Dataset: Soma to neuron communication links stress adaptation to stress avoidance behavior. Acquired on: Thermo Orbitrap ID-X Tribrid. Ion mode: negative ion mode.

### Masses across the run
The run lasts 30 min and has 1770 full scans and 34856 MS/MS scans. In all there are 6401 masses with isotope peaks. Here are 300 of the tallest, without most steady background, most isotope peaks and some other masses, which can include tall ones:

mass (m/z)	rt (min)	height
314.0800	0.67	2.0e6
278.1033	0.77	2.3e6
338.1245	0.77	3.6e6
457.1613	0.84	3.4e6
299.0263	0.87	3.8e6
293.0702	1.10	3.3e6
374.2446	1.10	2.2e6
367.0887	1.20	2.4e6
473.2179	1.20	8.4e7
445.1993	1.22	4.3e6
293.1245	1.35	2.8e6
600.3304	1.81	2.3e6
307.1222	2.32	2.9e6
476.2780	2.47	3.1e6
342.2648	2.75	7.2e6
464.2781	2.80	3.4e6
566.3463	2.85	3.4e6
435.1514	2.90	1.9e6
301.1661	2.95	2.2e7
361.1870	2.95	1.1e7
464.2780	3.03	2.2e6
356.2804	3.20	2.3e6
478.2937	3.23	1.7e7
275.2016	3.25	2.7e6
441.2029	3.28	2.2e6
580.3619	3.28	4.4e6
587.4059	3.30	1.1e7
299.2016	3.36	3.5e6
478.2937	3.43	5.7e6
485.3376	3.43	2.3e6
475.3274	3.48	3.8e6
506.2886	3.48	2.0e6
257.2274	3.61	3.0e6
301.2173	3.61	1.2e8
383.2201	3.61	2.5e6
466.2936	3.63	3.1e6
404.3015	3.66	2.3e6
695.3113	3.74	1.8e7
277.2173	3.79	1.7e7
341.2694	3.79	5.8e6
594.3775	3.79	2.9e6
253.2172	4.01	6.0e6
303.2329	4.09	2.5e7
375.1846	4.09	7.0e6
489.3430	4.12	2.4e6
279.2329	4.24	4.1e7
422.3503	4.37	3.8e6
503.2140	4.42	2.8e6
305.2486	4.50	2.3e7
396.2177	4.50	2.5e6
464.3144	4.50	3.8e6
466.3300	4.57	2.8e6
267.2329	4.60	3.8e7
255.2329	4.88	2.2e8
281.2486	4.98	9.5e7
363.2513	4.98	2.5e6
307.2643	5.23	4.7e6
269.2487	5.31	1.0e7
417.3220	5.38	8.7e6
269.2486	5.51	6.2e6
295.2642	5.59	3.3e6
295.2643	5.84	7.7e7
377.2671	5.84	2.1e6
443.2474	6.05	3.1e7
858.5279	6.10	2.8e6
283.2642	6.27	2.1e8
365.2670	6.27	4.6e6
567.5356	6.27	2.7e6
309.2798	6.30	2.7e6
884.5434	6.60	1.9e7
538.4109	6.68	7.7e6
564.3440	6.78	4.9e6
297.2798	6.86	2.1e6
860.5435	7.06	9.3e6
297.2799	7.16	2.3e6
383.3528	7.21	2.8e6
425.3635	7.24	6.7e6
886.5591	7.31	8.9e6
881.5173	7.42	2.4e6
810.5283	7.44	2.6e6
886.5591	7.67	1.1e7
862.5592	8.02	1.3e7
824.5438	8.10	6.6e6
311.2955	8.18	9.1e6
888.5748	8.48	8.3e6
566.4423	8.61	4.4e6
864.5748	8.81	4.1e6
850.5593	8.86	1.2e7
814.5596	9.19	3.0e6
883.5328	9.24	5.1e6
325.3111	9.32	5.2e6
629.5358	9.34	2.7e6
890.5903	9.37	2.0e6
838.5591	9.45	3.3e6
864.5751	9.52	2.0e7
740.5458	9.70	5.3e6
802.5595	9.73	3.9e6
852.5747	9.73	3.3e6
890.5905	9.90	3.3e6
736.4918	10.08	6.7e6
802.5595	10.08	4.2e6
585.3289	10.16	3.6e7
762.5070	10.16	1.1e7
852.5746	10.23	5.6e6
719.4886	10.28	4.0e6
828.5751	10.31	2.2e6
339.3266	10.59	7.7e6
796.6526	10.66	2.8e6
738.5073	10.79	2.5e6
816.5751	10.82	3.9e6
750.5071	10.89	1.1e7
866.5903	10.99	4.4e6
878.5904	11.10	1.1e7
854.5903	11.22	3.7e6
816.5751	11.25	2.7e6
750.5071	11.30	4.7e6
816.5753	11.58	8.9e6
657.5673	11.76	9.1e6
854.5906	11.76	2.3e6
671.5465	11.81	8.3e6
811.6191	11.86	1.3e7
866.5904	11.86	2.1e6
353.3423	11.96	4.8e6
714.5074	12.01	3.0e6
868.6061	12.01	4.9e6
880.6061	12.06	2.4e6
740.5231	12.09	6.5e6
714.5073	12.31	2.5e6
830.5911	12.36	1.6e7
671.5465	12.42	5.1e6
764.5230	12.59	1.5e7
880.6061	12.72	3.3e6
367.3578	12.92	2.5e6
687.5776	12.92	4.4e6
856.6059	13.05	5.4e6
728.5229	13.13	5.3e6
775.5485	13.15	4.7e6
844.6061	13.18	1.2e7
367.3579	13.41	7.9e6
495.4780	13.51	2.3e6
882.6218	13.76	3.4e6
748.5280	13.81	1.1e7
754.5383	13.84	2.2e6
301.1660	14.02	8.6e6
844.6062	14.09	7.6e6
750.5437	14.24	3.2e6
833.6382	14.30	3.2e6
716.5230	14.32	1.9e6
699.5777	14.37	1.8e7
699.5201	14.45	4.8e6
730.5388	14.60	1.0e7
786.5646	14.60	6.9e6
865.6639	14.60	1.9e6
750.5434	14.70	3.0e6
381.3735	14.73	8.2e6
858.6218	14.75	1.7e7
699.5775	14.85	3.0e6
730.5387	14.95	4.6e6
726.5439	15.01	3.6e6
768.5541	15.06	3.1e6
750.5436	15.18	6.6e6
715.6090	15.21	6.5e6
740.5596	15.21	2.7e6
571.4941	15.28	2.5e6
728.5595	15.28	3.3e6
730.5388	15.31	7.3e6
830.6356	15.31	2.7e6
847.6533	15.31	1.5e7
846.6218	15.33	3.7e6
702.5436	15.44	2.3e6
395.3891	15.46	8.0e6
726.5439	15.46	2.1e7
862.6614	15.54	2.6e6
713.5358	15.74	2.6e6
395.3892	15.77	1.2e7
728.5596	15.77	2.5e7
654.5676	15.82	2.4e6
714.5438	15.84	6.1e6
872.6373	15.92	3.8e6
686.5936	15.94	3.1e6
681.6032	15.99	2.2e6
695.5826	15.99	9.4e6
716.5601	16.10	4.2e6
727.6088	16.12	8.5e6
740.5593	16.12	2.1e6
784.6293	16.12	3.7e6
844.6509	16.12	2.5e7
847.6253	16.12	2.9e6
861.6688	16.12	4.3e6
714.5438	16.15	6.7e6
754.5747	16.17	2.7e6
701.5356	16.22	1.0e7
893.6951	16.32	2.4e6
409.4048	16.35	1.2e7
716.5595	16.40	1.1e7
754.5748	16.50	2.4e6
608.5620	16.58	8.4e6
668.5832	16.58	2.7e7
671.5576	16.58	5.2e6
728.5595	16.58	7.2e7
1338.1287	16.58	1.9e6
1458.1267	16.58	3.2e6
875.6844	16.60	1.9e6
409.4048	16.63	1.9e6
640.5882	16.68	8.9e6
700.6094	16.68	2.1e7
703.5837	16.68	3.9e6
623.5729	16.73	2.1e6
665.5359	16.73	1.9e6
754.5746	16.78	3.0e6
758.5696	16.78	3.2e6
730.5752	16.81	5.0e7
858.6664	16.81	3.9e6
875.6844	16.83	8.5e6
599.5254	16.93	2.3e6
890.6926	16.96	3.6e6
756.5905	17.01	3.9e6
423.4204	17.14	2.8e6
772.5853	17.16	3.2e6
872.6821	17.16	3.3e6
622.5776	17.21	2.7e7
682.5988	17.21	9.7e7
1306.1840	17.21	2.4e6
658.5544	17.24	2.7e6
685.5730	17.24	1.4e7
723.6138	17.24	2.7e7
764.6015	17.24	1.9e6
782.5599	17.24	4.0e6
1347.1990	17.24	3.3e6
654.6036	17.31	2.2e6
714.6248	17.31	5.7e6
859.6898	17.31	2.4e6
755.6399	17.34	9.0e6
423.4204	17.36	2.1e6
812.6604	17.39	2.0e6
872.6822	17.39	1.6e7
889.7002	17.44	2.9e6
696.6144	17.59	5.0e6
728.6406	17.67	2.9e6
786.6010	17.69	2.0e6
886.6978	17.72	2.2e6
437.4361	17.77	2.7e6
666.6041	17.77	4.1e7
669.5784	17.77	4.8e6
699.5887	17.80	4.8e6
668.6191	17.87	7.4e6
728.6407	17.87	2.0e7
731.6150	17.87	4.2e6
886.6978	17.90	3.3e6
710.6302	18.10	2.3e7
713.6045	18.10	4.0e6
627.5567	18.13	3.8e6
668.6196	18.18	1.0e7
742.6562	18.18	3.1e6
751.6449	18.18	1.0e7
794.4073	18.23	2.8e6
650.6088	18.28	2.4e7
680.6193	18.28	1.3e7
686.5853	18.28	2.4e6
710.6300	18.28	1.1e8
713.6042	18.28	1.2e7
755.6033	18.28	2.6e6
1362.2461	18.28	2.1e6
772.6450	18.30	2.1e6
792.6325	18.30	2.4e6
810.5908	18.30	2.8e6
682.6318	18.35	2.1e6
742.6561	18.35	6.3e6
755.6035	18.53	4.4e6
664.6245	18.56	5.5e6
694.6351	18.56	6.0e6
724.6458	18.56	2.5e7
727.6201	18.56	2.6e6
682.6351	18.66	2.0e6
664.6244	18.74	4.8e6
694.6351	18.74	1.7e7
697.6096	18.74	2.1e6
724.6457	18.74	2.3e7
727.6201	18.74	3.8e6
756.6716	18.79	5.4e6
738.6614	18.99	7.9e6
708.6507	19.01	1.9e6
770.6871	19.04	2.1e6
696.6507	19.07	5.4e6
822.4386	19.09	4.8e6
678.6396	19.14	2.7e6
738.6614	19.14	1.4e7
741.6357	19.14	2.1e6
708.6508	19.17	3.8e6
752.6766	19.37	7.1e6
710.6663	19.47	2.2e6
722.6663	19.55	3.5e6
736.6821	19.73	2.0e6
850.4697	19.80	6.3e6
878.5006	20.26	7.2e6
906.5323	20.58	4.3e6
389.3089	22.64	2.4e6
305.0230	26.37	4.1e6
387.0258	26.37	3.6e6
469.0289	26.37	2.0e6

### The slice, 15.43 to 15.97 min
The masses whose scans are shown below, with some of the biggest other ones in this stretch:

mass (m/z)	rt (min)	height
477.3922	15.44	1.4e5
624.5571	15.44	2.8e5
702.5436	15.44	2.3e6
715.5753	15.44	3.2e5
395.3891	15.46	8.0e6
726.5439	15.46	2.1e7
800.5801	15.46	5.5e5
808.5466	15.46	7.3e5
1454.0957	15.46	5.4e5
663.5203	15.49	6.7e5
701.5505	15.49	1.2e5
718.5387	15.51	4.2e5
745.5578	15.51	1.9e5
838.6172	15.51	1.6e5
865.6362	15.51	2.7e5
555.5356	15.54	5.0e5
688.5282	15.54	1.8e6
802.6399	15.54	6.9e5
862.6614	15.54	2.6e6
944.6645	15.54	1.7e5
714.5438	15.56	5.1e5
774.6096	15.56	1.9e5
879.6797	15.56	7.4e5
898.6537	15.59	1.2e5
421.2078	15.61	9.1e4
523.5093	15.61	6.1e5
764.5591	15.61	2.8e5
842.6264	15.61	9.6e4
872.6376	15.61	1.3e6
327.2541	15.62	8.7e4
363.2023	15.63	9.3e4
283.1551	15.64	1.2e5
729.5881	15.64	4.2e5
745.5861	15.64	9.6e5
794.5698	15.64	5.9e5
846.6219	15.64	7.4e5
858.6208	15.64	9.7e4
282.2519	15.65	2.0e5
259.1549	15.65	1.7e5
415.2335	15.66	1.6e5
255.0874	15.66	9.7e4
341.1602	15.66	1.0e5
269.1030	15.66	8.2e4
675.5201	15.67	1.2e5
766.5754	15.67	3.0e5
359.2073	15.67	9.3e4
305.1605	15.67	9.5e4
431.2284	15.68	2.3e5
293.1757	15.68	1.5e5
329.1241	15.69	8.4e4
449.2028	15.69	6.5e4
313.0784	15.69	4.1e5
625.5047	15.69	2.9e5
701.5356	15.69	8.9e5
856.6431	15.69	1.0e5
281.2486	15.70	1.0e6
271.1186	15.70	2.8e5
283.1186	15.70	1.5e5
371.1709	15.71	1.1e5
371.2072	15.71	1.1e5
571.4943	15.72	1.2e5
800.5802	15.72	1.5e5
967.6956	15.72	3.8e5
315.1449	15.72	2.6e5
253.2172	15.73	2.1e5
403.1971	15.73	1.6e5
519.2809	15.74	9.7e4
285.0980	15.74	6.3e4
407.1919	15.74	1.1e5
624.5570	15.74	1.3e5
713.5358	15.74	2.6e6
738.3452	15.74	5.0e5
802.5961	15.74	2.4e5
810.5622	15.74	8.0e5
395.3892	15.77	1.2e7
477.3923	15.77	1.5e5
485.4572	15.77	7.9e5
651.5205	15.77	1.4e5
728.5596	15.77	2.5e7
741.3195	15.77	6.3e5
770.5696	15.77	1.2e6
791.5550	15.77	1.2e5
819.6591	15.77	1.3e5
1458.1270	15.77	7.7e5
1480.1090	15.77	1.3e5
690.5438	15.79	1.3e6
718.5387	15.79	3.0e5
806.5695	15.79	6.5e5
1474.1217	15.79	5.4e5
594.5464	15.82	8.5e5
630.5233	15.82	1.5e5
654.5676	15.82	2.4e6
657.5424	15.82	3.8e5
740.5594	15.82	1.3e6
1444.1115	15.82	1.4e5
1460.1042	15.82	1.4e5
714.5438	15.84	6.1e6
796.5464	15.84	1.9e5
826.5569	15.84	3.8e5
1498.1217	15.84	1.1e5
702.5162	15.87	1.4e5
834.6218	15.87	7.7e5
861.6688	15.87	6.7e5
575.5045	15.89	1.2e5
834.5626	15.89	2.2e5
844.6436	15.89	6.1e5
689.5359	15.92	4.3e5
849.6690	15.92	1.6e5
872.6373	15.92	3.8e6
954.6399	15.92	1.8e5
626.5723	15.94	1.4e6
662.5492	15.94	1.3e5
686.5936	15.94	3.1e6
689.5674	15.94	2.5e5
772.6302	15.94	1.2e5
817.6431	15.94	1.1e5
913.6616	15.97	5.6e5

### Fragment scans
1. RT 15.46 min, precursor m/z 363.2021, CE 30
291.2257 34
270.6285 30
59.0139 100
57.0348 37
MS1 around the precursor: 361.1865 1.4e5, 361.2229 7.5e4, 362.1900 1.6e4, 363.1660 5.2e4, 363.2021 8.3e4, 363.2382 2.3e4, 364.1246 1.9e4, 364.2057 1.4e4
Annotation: Best ion formula, uncertain: C17H31O8-. Estimated probability 0.90.
Peak formulas, by exact mass: 57.0348 C3H5O-; 59.0139 C2H3O2-

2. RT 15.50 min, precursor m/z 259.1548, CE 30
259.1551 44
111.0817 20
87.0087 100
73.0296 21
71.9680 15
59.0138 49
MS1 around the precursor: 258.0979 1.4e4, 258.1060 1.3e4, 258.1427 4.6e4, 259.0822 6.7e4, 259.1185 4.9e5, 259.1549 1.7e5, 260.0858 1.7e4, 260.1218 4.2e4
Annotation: The ion is C13H23O5-. Estimated probability 0.98.
Peak formulas, by exact mass: 59.0138 C2H3O2-; 73.0296 C3H5O2-; 87.0087 C3H3O3-; 111.0817 C7H11O-; 259.1551 C13H23O5- (precursor)

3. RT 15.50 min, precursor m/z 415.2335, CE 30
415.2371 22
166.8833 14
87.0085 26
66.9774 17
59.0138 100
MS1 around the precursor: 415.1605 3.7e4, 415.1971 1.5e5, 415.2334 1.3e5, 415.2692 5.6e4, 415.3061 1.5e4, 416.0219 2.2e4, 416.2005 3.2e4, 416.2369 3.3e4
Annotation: The ion is C21H35O8-. Estimated probability 0.92.
Peak formulas, by exact mass: 59.0138 C2H3O2-; 87.0085 C3H3O3-; 415.2371 C21H35O8- (precursor)

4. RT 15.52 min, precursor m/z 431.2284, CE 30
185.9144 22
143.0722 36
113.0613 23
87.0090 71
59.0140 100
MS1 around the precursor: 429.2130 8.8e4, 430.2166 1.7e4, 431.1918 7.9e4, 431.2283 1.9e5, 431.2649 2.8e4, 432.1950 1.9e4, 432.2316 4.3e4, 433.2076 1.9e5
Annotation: The ion is C21H35O9-. Estimated probability 0.95.
Peak formulas, by exact mass: 59.0140 C2H3O2-; 87.0090 C3H3O3-; 113.0613 C6H9O2-; 143.0722 C7H11O3-

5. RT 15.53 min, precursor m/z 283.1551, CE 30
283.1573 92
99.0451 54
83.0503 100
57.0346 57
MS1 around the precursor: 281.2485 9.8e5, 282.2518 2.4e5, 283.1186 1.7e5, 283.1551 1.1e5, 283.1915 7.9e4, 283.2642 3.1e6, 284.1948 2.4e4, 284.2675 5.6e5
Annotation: The ion is C15H23O5-. Estimated probability 0.94.
Peak formulas, by exact mass: 57.0346 C3H5O-; 83.0503 C5H7O-; 99.0451 C5H7O2-; 283.1573 C15H23O5- (precursor)

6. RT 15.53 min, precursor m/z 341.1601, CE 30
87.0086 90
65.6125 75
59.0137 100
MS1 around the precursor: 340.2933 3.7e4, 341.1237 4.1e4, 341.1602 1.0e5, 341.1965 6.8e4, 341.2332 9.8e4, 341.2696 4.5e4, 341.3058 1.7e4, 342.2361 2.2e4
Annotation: The ion is C17H25O7-. Estimated probability 0.99. The spectrum may be mixed.
Peak formulas, by exact mass: 59.0137 C2H3O2-; 87.0086 C3H3O3-

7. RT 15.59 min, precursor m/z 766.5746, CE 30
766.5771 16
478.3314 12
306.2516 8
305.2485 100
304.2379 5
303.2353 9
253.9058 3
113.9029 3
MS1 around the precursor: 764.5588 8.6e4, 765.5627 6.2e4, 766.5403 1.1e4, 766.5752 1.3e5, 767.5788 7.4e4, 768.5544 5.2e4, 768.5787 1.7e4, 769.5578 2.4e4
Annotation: Ion C44H81NO7P-, likely [M-H]- of C44H82NO7P; structure open. Estimated probability 0.97. Class: Glycerophospholipids.
Peak formulas, by exact mass: 305.2485 C20H33O2-; 478.3314 C24H49NO6P-; 766.5771 C44H81NO7P- (precursor)

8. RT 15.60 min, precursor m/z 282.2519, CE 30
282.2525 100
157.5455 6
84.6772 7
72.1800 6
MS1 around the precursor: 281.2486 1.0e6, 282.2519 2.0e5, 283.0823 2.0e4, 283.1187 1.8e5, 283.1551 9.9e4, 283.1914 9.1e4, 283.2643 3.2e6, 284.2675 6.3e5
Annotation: The ion is C18H33O2-. The selected precursor is its M+1 isotope peak.

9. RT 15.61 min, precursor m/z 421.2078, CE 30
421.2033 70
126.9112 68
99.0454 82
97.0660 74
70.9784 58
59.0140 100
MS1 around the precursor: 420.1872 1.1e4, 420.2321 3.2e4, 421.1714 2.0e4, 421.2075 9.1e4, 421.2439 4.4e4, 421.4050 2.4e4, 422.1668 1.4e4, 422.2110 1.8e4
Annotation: Best ion formula, uncertain: C19H33O10-. A better scan would help confirm this. Estimated probability 0.86. The spectrum may be mixed.
Peak formulas, by exact mass: 59.0140 C2H3O2-; 97.0660 C6H9O-; 99.0454 C5H7O2-; 421.2033 C19H33O10- (precursor)

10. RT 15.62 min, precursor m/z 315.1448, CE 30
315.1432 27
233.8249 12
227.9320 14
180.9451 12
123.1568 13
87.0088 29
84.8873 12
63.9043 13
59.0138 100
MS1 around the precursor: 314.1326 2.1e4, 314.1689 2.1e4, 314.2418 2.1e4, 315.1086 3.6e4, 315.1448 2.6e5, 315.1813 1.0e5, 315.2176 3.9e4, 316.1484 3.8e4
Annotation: Best ion formula, uncertain: C15H23O7-. A better scan would help confirm this. Estimated probability 0.90.
Peak formulas, by exact mass: 59.0138 C2H3O2-; 87.0088 C3H3O3-; 315.1432 C15H23O7- (precursor)

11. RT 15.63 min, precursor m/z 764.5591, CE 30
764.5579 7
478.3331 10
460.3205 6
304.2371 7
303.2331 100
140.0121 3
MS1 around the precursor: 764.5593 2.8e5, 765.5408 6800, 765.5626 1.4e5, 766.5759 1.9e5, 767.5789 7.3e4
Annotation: Best ion formula, uncertain: C44H79NO7P-.
Peak formulas, by exact mass: 303.2331 C20H31O2-; 460.3205 C24H47NO5P-; 764.5579 C44H79NO7P- (precursor)

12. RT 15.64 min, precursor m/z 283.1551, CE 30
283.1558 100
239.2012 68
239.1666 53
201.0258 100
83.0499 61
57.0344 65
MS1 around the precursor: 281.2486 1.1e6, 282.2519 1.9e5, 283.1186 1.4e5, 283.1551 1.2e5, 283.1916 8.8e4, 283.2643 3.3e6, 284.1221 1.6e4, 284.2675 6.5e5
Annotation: The ion is C15H23O5-. A better scan would help confirm this. The spectrum may be mixed.

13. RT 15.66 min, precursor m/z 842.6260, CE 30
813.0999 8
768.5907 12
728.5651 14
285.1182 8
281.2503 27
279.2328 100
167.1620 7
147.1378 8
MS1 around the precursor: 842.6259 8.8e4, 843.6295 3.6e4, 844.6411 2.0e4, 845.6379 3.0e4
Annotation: Tentatively the lipid PC O-38:3 (C46H88NO7P, [M+HCOO]-). Estimated probability 0.63.
Peak formulas, by exact mass: 279.2328 C18H31O2-; 768.5907 C44H83NO7P- loss of C3H6O2

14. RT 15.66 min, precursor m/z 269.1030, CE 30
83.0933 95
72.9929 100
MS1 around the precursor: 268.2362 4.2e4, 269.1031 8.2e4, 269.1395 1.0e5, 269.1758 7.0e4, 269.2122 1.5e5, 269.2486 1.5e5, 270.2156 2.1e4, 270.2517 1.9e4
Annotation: Best ion formula, uncertain: C13H17O6-. A better scan would help confirm this. Estimated probability 0.79. The spectrum may be mixed.
Peak formulas, by exact mass: 72.9929 C2HO3-

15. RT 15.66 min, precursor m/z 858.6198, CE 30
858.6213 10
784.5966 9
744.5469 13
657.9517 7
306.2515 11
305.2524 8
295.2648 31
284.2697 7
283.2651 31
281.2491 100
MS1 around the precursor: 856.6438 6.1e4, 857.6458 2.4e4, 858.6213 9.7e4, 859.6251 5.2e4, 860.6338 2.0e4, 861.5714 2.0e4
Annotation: Ion C47H89NO10P-, likely [M+CH3COO]- of C45H86NO8P; structure open. Estimated probability 0.84.
Peak formulas, by exact mass: 281.2491 C18H33O2-; 283.2651 C18H35O2-; 295.2648 C19H35O2-; 744.5469 C45H77O6P-•; 858.6213 C47H89NO10P- (precursor)

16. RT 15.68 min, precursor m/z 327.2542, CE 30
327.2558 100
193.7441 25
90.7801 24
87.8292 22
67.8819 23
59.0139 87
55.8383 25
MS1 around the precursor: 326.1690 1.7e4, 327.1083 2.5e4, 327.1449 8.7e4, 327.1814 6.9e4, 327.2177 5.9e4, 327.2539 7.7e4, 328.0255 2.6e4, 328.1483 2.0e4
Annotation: The ion is C19H35O4-. A better scan would help confirm this. The spectrum may be mixed.

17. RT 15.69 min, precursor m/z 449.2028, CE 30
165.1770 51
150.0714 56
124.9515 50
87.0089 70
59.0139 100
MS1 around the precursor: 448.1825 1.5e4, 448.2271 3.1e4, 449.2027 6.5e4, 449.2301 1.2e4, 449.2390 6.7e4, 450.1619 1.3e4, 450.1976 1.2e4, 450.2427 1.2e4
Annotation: Best ion formula, uncertain: C20H33O11-. This ion alone may not settle the call. Estimated probability 0.81. The spectrum may be mixed.
Peak formulas, by exact mass: 59.0139 C2H3O2-; 87.0089 C3H3O3-

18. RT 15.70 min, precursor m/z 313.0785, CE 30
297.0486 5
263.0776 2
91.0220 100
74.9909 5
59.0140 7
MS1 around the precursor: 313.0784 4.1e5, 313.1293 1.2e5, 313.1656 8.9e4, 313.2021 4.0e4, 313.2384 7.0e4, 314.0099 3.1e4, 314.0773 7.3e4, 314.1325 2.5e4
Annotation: Tentative formulas, best first: C11H21O6S2-, score 0.85. Top candidate: [M-H]- of C11H22O6S2. Assuming C11H21O6S2-: peaks explained: 91.0220 C3H7OS-, 74.9909 C2H3OS-, 59.0140 C2H3O2-.

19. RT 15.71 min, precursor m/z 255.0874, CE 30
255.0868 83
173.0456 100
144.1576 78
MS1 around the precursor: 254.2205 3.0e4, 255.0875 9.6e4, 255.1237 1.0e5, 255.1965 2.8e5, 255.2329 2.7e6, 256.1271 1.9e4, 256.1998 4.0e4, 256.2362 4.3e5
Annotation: The ion is C12H15O6-. A better scan would help confirm this. Estimated probability 0.94. The spectrum may be mixed.
Peak formulas, by exact mass: 173.0456 C7H9O5- loss of C5H6O; 255.0868 C12H15O6- (precursor)

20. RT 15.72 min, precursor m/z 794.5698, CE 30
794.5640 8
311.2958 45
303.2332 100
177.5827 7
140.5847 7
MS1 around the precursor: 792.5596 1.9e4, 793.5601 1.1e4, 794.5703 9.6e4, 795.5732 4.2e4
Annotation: Ion C45H81NO8P-, likely [M-H]- of C45H82NO8P; structure open. Estimated probability 1.00. Class: Glycerophospholipids.
Peak formulas, by exact mass: 303.2332 C20H31O2-; 311.2958 C20H39O2-; 794.5640 C45H81NO8P- (precursor)

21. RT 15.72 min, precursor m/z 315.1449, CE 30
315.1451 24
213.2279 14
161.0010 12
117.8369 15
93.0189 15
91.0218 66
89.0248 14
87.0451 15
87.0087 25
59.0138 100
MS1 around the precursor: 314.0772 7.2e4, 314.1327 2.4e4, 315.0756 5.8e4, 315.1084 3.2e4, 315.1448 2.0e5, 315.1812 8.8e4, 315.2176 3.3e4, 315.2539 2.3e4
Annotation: Best ion formula, uncertain: C15H23O7-. A better scan would help confirm this. Estimated probability 0.90. The spectrum may be mixed.
Peak formulas, by exact mass: 59.0138 C2H3O2-; 87.0087 C3H3O3-; 87.0451 C4H7O2-; 89.0248 C3H5O3-; 93.0189 C2H5O4-; 315.1451 C15H23O7- (precursor)

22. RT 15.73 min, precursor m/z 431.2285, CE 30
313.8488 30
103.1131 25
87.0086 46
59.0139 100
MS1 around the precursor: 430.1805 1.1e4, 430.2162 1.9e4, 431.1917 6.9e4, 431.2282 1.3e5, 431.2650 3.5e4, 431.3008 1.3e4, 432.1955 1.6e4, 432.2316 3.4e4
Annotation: The ion is C21H35O9-. A better scan would help confirm this. Estimated probability 0.96.
Peak formulas, by exact mass: 59.0139 C2H3O2-; 87.0086 C3H3O3-; 103.1131 C6H15O-

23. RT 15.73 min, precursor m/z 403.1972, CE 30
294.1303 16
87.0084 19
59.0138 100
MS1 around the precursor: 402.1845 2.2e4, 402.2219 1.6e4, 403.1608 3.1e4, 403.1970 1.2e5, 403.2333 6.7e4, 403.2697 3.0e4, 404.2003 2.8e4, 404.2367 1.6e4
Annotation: Best ion formula, uncertain: C19H31O9-. Estimated probability 0.64. The spectrum may be mixed.
Peak formulas, by exact mass: 59.0138 C2H3O2-; 87.0084 C3H3O3-

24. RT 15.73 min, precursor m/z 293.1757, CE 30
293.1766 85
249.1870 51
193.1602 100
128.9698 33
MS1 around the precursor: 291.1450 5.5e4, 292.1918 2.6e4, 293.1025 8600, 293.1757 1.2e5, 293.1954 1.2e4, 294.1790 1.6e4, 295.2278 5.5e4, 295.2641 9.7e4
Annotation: Ion C17H25O4-, likely [M-H]- of C17H26O4; structure open. Estimated probability 0.76.
Peak formulas, by exact mass: 193.1602 C13H21O-; 249.1870 C16H25O2- loss of CO2; 293.1766 C17H25O4- (precursor)

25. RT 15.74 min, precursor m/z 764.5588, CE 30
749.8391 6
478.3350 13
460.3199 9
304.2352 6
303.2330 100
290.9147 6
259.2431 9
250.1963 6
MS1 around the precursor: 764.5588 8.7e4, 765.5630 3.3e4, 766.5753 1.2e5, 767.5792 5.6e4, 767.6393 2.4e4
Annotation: Best ion formula, uncertain: C44H79NO7P-.
Peak formulas, by exact mass: 259.2431 C19H31-; 303.2330 C20H31O2-; 460.3199 C24H47NO5P-

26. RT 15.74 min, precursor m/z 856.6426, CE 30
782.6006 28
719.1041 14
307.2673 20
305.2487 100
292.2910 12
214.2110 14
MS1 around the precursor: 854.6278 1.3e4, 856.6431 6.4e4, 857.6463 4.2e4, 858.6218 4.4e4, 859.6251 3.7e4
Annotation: Best ion formula, uncertain: C48H91NO9P-. Estimated probability 0.57.
Peak formulas, by exact mass: 305.2487 C20H33O2-

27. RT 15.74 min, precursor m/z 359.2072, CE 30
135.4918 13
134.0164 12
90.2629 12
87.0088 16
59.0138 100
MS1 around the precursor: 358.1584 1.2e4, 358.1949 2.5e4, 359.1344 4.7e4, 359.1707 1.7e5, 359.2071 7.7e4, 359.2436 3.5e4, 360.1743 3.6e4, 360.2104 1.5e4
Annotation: The ion is C18H31O7-. Estimated probability 0.95. The spectrum may be mixed.
Peak formulas, by exact mass: 59.0138 C2H3O2-; 87.0088 C3H3O3-

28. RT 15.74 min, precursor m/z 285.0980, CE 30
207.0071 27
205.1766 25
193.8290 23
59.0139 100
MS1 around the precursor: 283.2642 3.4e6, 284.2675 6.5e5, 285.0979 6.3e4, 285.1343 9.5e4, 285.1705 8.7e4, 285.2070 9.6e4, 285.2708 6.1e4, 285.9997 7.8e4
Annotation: Best ion formula, uncertain: C13H17O7-. Estimated probability 0.84. The spectrum may be mixed.
Peak formulas, by exact mass: 59.0139 C2H3O2-

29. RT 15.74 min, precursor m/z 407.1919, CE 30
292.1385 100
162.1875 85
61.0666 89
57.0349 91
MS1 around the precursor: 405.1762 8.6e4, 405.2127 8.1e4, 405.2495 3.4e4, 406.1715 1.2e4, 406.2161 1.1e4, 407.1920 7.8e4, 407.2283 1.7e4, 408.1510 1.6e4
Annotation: Best ion formula, uncertain: C18H31O10-. A better scan would help confirm this.

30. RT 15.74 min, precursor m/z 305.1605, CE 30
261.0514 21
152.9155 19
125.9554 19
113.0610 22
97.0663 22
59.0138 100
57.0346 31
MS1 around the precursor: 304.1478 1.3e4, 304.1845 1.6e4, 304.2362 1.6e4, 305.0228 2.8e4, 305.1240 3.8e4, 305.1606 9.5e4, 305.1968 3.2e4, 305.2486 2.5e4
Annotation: Best ion formula, uncertain: C14H25O7-. Estimated probability 0.57. The spectrum may be mixed.
Peak formulas, by exact mass: 57.0346 C3H5O-; 59.0138 C2H3O2-; 97.0663 C6H9O-; 113.0610 C6H9O2-

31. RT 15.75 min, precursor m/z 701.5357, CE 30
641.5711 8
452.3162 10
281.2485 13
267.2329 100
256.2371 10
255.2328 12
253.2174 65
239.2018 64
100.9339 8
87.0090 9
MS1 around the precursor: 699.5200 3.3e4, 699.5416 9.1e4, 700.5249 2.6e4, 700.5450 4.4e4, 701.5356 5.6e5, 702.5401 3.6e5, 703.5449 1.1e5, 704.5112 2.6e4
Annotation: Best ion formula, uncertain: C43H73O7-. A better scan would help confirm this. Estimated probability 0.77.
Peak formulas, by exact mass: 87.0090 C3H3O3-; 239.2018 C15H27O2-; 253.2174 C16H29O2-; 255.2328 C16H31O2-; 267.2329 C17H31O2-; 281.2485 C18H33O2-

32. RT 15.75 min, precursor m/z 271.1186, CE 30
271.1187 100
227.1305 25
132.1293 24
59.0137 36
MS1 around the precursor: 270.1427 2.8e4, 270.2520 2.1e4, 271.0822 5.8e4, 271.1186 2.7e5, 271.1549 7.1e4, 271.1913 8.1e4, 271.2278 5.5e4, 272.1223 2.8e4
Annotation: The ion is C13H19O6-. A better scan would help confirm this.

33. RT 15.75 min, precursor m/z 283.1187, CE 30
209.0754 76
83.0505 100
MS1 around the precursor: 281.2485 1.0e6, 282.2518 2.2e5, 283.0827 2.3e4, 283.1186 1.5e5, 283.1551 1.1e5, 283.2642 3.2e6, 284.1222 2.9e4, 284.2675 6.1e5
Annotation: The ion is C14H19O6-. A better scan would help confirm this. Estimated probability 0.95. The spectrum may be mixed.
Peak formulas, by exact mass: 83.0505 C5H7O-

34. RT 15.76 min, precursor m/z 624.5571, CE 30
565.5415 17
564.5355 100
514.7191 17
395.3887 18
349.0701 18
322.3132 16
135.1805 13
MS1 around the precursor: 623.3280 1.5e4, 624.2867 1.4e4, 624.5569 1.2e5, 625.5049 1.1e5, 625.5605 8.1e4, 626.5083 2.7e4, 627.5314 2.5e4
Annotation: Tentatively the lipid Cer 36:1;O2 (C36H71NO3, [M+CH3COO]-). Estimated probability 0.65.
Peak formulas, by exact mass: 395.3887 C26H51O2-; 564.5355 C36H70NO3- loss of C2H4O2

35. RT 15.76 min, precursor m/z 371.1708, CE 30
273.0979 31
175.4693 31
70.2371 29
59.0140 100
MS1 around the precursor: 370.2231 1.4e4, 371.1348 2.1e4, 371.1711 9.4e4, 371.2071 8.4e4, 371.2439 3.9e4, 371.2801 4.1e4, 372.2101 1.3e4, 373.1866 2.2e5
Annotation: The ion is C18H27O8-. A better scan would help confirm this. Estimated probability 0.96. The spectrum may be mixed.
Peak formulas, by exact mass: 59.0140 C2H3O2-; 273.0979 C12H17O7- loss of C6H10O

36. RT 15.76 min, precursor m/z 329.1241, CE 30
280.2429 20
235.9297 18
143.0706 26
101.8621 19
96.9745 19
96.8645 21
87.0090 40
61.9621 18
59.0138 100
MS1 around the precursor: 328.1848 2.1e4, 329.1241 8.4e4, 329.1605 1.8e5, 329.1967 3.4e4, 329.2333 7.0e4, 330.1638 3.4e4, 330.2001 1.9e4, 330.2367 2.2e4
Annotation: The ion is C15H21O8-. A better scan would help confirm this. Estimated probability 0.94. The spectrum may be mixed.
Peak formulas, by exact mass: 59.0138 C2H3O2-; 87.0090 C3H3O3-; 143.0706 C7H11O3-

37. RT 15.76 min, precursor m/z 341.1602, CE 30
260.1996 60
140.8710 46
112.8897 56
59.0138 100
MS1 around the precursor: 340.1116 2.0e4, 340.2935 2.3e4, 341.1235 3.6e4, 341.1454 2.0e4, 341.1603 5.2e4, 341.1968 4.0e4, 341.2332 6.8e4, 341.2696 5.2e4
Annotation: Best ion formula, uncertain: C17H25O7-. The spectrum may be mixed.

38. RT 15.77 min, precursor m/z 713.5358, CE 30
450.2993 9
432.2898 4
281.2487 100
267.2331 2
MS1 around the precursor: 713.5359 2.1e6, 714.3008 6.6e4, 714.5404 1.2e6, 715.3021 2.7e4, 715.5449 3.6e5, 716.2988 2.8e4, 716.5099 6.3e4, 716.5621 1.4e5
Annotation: Best ion formula, uncertain: C44H73O7-. A better scan would help confirm this. Estimated probability 0.71.
Peak formulas, by exact mass: 281.2487 C18H33O2-

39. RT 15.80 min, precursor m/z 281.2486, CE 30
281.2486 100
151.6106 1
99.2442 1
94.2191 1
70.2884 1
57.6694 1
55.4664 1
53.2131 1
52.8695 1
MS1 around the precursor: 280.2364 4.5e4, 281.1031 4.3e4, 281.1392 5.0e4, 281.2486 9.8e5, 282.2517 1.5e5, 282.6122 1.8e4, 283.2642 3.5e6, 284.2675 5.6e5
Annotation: The ion is C18H33O2-. Possibly formed in the source.

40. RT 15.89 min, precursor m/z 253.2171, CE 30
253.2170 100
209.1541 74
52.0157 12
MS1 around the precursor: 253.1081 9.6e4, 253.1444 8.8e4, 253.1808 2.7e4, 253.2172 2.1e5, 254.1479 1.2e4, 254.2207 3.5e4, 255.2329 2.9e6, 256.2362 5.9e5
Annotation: The ion is C16H29O2-. A better scan would help confirm this. Estimated probability 0.98. The spectrum may be mixed.
Peak formulas, by exact mass: 209.1541 C13H21O2- loss of C3H8; 253.2170 C16H29O2- (precursor)

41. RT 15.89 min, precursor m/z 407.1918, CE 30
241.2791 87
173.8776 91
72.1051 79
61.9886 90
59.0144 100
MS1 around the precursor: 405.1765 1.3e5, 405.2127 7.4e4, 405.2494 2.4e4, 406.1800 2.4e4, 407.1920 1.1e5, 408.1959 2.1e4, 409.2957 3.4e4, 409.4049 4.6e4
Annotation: The ion is C18H31O10-. Some main peaks are unassigned, so the spectrum may be mixed.

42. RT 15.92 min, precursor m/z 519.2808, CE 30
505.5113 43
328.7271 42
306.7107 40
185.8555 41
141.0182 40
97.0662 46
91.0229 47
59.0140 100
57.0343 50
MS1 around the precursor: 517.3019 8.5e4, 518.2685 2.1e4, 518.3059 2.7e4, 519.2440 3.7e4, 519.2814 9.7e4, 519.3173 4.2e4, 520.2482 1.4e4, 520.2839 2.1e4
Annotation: Best ion formula, uncertain: C25H43O11-. This ion alone may not settle the call.

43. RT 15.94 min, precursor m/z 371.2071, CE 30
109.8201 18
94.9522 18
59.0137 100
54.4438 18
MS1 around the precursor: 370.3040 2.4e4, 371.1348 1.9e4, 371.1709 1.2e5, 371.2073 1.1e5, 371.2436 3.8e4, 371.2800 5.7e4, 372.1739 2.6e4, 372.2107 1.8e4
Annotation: The ion is C19H31O7-. A better scan would help confirm this. Estimated probability 0.97. The spectrum may be mixed.
Peak formulas, by exact mass: 59.0137 C2H3O2-

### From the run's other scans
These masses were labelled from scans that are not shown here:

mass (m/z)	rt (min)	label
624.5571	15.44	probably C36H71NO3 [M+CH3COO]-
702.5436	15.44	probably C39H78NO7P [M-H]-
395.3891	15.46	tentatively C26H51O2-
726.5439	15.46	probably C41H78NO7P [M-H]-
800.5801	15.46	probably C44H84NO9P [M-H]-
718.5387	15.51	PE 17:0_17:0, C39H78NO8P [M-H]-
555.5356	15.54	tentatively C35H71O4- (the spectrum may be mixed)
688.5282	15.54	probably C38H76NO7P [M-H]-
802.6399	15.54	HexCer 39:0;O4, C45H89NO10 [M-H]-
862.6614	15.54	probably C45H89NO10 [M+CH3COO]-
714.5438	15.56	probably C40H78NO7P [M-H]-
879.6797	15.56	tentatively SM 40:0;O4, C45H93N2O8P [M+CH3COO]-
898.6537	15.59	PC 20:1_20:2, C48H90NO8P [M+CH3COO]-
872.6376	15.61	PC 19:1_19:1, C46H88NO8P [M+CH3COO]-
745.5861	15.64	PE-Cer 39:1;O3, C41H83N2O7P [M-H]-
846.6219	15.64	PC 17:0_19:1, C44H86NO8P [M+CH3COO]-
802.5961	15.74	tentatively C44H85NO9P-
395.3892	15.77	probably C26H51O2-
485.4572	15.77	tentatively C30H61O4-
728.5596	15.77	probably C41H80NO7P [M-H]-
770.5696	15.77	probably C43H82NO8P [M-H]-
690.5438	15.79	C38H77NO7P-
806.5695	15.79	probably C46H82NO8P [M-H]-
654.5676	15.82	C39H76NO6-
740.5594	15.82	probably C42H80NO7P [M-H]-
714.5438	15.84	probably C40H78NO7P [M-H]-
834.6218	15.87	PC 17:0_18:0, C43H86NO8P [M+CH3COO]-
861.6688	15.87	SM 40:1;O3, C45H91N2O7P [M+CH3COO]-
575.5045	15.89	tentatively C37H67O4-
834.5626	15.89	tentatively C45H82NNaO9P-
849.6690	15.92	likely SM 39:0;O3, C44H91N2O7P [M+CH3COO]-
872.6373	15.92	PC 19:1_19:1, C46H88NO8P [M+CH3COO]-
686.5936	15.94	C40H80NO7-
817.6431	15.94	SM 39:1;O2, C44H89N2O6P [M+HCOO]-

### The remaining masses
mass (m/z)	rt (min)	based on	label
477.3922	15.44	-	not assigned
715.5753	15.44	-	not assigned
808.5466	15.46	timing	probably [M-H+CH3COONa]- of the molecule that gives 726.5439 (C41H78NO7P)
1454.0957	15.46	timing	probably [2M-H]- of the molecule that gives 726.5439 (C41H78NO7P)
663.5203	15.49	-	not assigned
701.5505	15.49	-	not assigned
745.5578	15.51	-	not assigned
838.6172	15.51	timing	probably [M+Cl]- of the molecule that gives 802.6399 (HexCer 39:0;O4)
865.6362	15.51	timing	probably [M+NO3]- of the molecule that gives 802.6399 (HexCer 39:0;O4)
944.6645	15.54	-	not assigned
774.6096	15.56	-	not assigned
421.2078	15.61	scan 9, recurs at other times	tentatively C19H33O10- (the spectrum may be mixed) (perhaps background, or a peak's tail)
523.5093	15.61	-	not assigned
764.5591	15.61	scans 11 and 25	tentatively C44H79NO7P-
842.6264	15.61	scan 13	tentatively PC O-38:3, C46H88NO7P [M+HCOO]-
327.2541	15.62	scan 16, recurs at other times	probably C19H35O4- (the spectrum may be mixed) (perhaps background, or a peak's tail)
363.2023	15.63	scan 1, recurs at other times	tentatively C17H31O8- (perhaps background, or a peak's tail)
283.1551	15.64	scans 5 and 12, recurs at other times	C15H23O5- (perhaps background, or a peak's tail)
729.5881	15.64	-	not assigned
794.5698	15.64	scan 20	probably C45H82NO8P [M-H]-
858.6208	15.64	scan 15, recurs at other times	probably C45H86NO8P [M+CH3COO]- (perhaps background, or a peak's tail)
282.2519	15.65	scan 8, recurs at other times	perhaps an isotope peak of C18H33O2- (perhaps background, or a peak's tail)
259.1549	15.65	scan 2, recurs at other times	C13H23O5- (perhaps background, or a peak's tail)
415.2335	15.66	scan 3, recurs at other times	C21H35O8- (perhaps background, or a peak's tail)
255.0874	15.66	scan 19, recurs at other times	probably C12H15O6- (the spectrum may be mixed) (perhaps background, or a peak's tail)
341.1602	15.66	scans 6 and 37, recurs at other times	C17H25O7- (the spectrum may be mixed) (perhaps background, or a peak's tail)
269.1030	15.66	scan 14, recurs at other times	tentatively C13H17O6- (the spectrum may be mixed) (perhaps background, or a peak's tail)
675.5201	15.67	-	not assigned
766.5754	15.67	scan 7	probably C44H82NO7P [M-H]-
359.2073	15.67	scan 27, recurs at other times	C18H31O7- (the spectrum may be mixed) (perhaps background, or a peak's tail)
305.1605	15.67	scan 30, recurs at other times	tentatively C14H25O7- (the spectrum may be mixed) (perhaps background, or a peak's tail)
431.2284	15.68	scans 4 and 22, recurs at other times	C21H35O9- (perhaps background, or a peak's tail)
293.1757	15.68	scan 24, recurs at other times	probably C17H26O4 [M-H]- (perhaps background, or a peak's tail)
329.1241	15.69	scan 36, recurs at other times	probably C15H21O8- (the spectrum may be mixed) (perhaps background, or a peak's tail)
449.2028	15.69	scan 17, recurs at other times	tentatively C20H33O11- (the spectrum may be mixed) (perhaps background, or a peak's tail)
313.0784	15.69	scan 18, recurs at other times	not assigned (perhaps background, or a peak's tail)
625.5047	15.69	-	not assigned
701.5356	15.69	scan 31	tentatively C43H73O7-
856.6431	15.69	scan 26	tentatively C48H91NO9P-
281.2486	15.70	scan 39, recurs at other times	probably C18H33O2- (perhaps background, or a peak's tail)
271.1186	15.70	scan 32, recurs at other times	probably C13H19O6- (perhaps background, or a peak's tail)
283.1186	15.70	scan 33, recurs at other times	probably C14H19O6- (the spectrum may be mixed) (perhaps background, or a peak's tail)
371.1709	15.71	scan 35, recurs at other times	probably C18H27O8- (the spectrum may be mixed) (perhaps background, or a peak's tail)
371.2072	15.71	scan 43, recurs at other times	probably C19H31O7- (the spectrum may be mixed) (perhaps background, or a peak's tail)
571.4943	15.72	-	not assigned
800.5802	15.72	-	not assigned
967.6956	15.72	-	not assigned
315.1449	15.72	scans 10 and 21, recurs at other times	tentatively C15H23O7- (perhaps background, or a peak's tail)
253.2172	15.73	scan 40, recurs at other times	probably C16H29O2- (the spectrum may be mixed) (perhaps background, or a peak's tail)
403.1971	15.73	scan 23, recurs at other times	tentatively C19H31O9- (the spectrum may be mixed) (perhaps background, or a peak's tail)
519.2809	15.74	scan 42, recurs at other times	tentatively C25H43O11- (perhaps background, or a peak's tail)
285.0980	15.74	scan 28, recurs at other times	tentatively C13H17O7- (the spectrum may be mixed) (perhaps background, or a peak's tail)
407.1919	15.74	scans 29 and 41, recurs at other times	tentatively C18H31O10- (perhaps background, or a peak's tail)
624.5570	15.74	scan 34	tentatively Cer 36:1;O2, C36H71NO3 [M+CH3COO]-
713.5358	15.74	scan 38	tentatively C44H73O7-
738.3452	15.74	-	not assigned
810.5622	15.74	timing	probably [M-H+CH3COONa]- of the molecule that gives 728.5596 (C41H80NO7P)
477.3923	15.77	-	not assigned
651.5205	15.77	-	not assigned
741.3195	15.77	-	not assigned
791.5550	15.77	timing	probably [M+NO3]- of the molecule that gives 728.5596 (C41H80NO7P)
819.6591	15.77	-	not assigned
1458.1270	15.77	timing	probably [2M-H]- of the molecule that gives 728.5596 (C41H80NO7P)
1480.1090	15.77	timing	probably [2M+Na-2H]- of the molecule that gives 728.5596 (C41H80NO7P)
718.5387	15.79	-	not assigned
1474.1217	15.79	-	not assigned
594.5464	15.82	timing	probably [M-H]- of the molecule that gives 654.5676 (C37H73NO4)
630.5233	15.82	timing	probably [M+Cl]- of the molecule that gives 654.5676 (C37H73NO4)
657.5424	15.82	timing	probably [M+NO3]- of the molecule that gives 654.5676 (C37H73NO4)
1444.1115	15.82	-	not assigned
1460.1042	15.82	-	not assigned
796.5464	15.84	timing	probably [M-H+CH3COONa]- of the molecule that gives 714.5438 (C40H78NO7P)
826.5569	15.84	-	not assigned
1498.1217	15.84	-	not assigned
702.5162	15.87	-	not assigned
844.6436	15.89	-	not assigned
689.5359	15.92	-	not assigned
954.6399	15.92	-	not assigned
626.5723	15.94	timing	probably [M-H]- of the molecule that gives 686.5936 (C38H77NO5)
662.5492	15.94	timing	probably [M+Cl]- of the molecule that gives 686.5936 (C38H77NO5)
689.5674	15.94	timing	probably [M+NO3]- of the molecule that gives 686.5936 (C38H77NO5)
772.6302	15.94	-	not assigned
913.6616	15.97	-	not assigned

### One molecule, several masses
- At 15.46 min, 3 masses probably come from one molecule, C41H78NO7P: 726.5439 [M-H]-, 808.5466 [M-H+CH3COONa]- and 1454.0957 [2M-H]-.
- At 15.54 min, 3 masses probably come from one molecule, HexCer 39:0;O4 (C45H89NO10): 802.6399 [M-H]-, 838.6172 [M+Cl]- and 865.6362 [M+NO3]-.
- At 15.77 min, 5 masses probably come from one molecule, C41H80NO7P: 728.5596 [M-H]-, 791.5550 [M+NO3]-, 810.5622 [M-H+CH3COONa]-, 1458.1270 [2M-H]- and 1480.1090 [2M+Na-2H]-.
- At 15.82 min, 4 masses probably come from one molecule, C37H73NO4: 654.5676 [M+CH3COO]-, 594.5464 [M-H]-, 630.5233 [M+Cl]- and 657.5424 [M+NO3]-.
- At 15.84 min, 2 masses probably come from one molecule, C40H78NO7P: 714.5438 [M-H]- and 796.5464 [M-H+CH3COONa]-.
- At 15.94 min, 4 masses probably come from one molecule, C38H77NO5: 686.5936 [M+CH3COO]-, 626.5723 [M-H]-, 662.5492 [M+Cl]- and 689.5674 [M+NO3]-.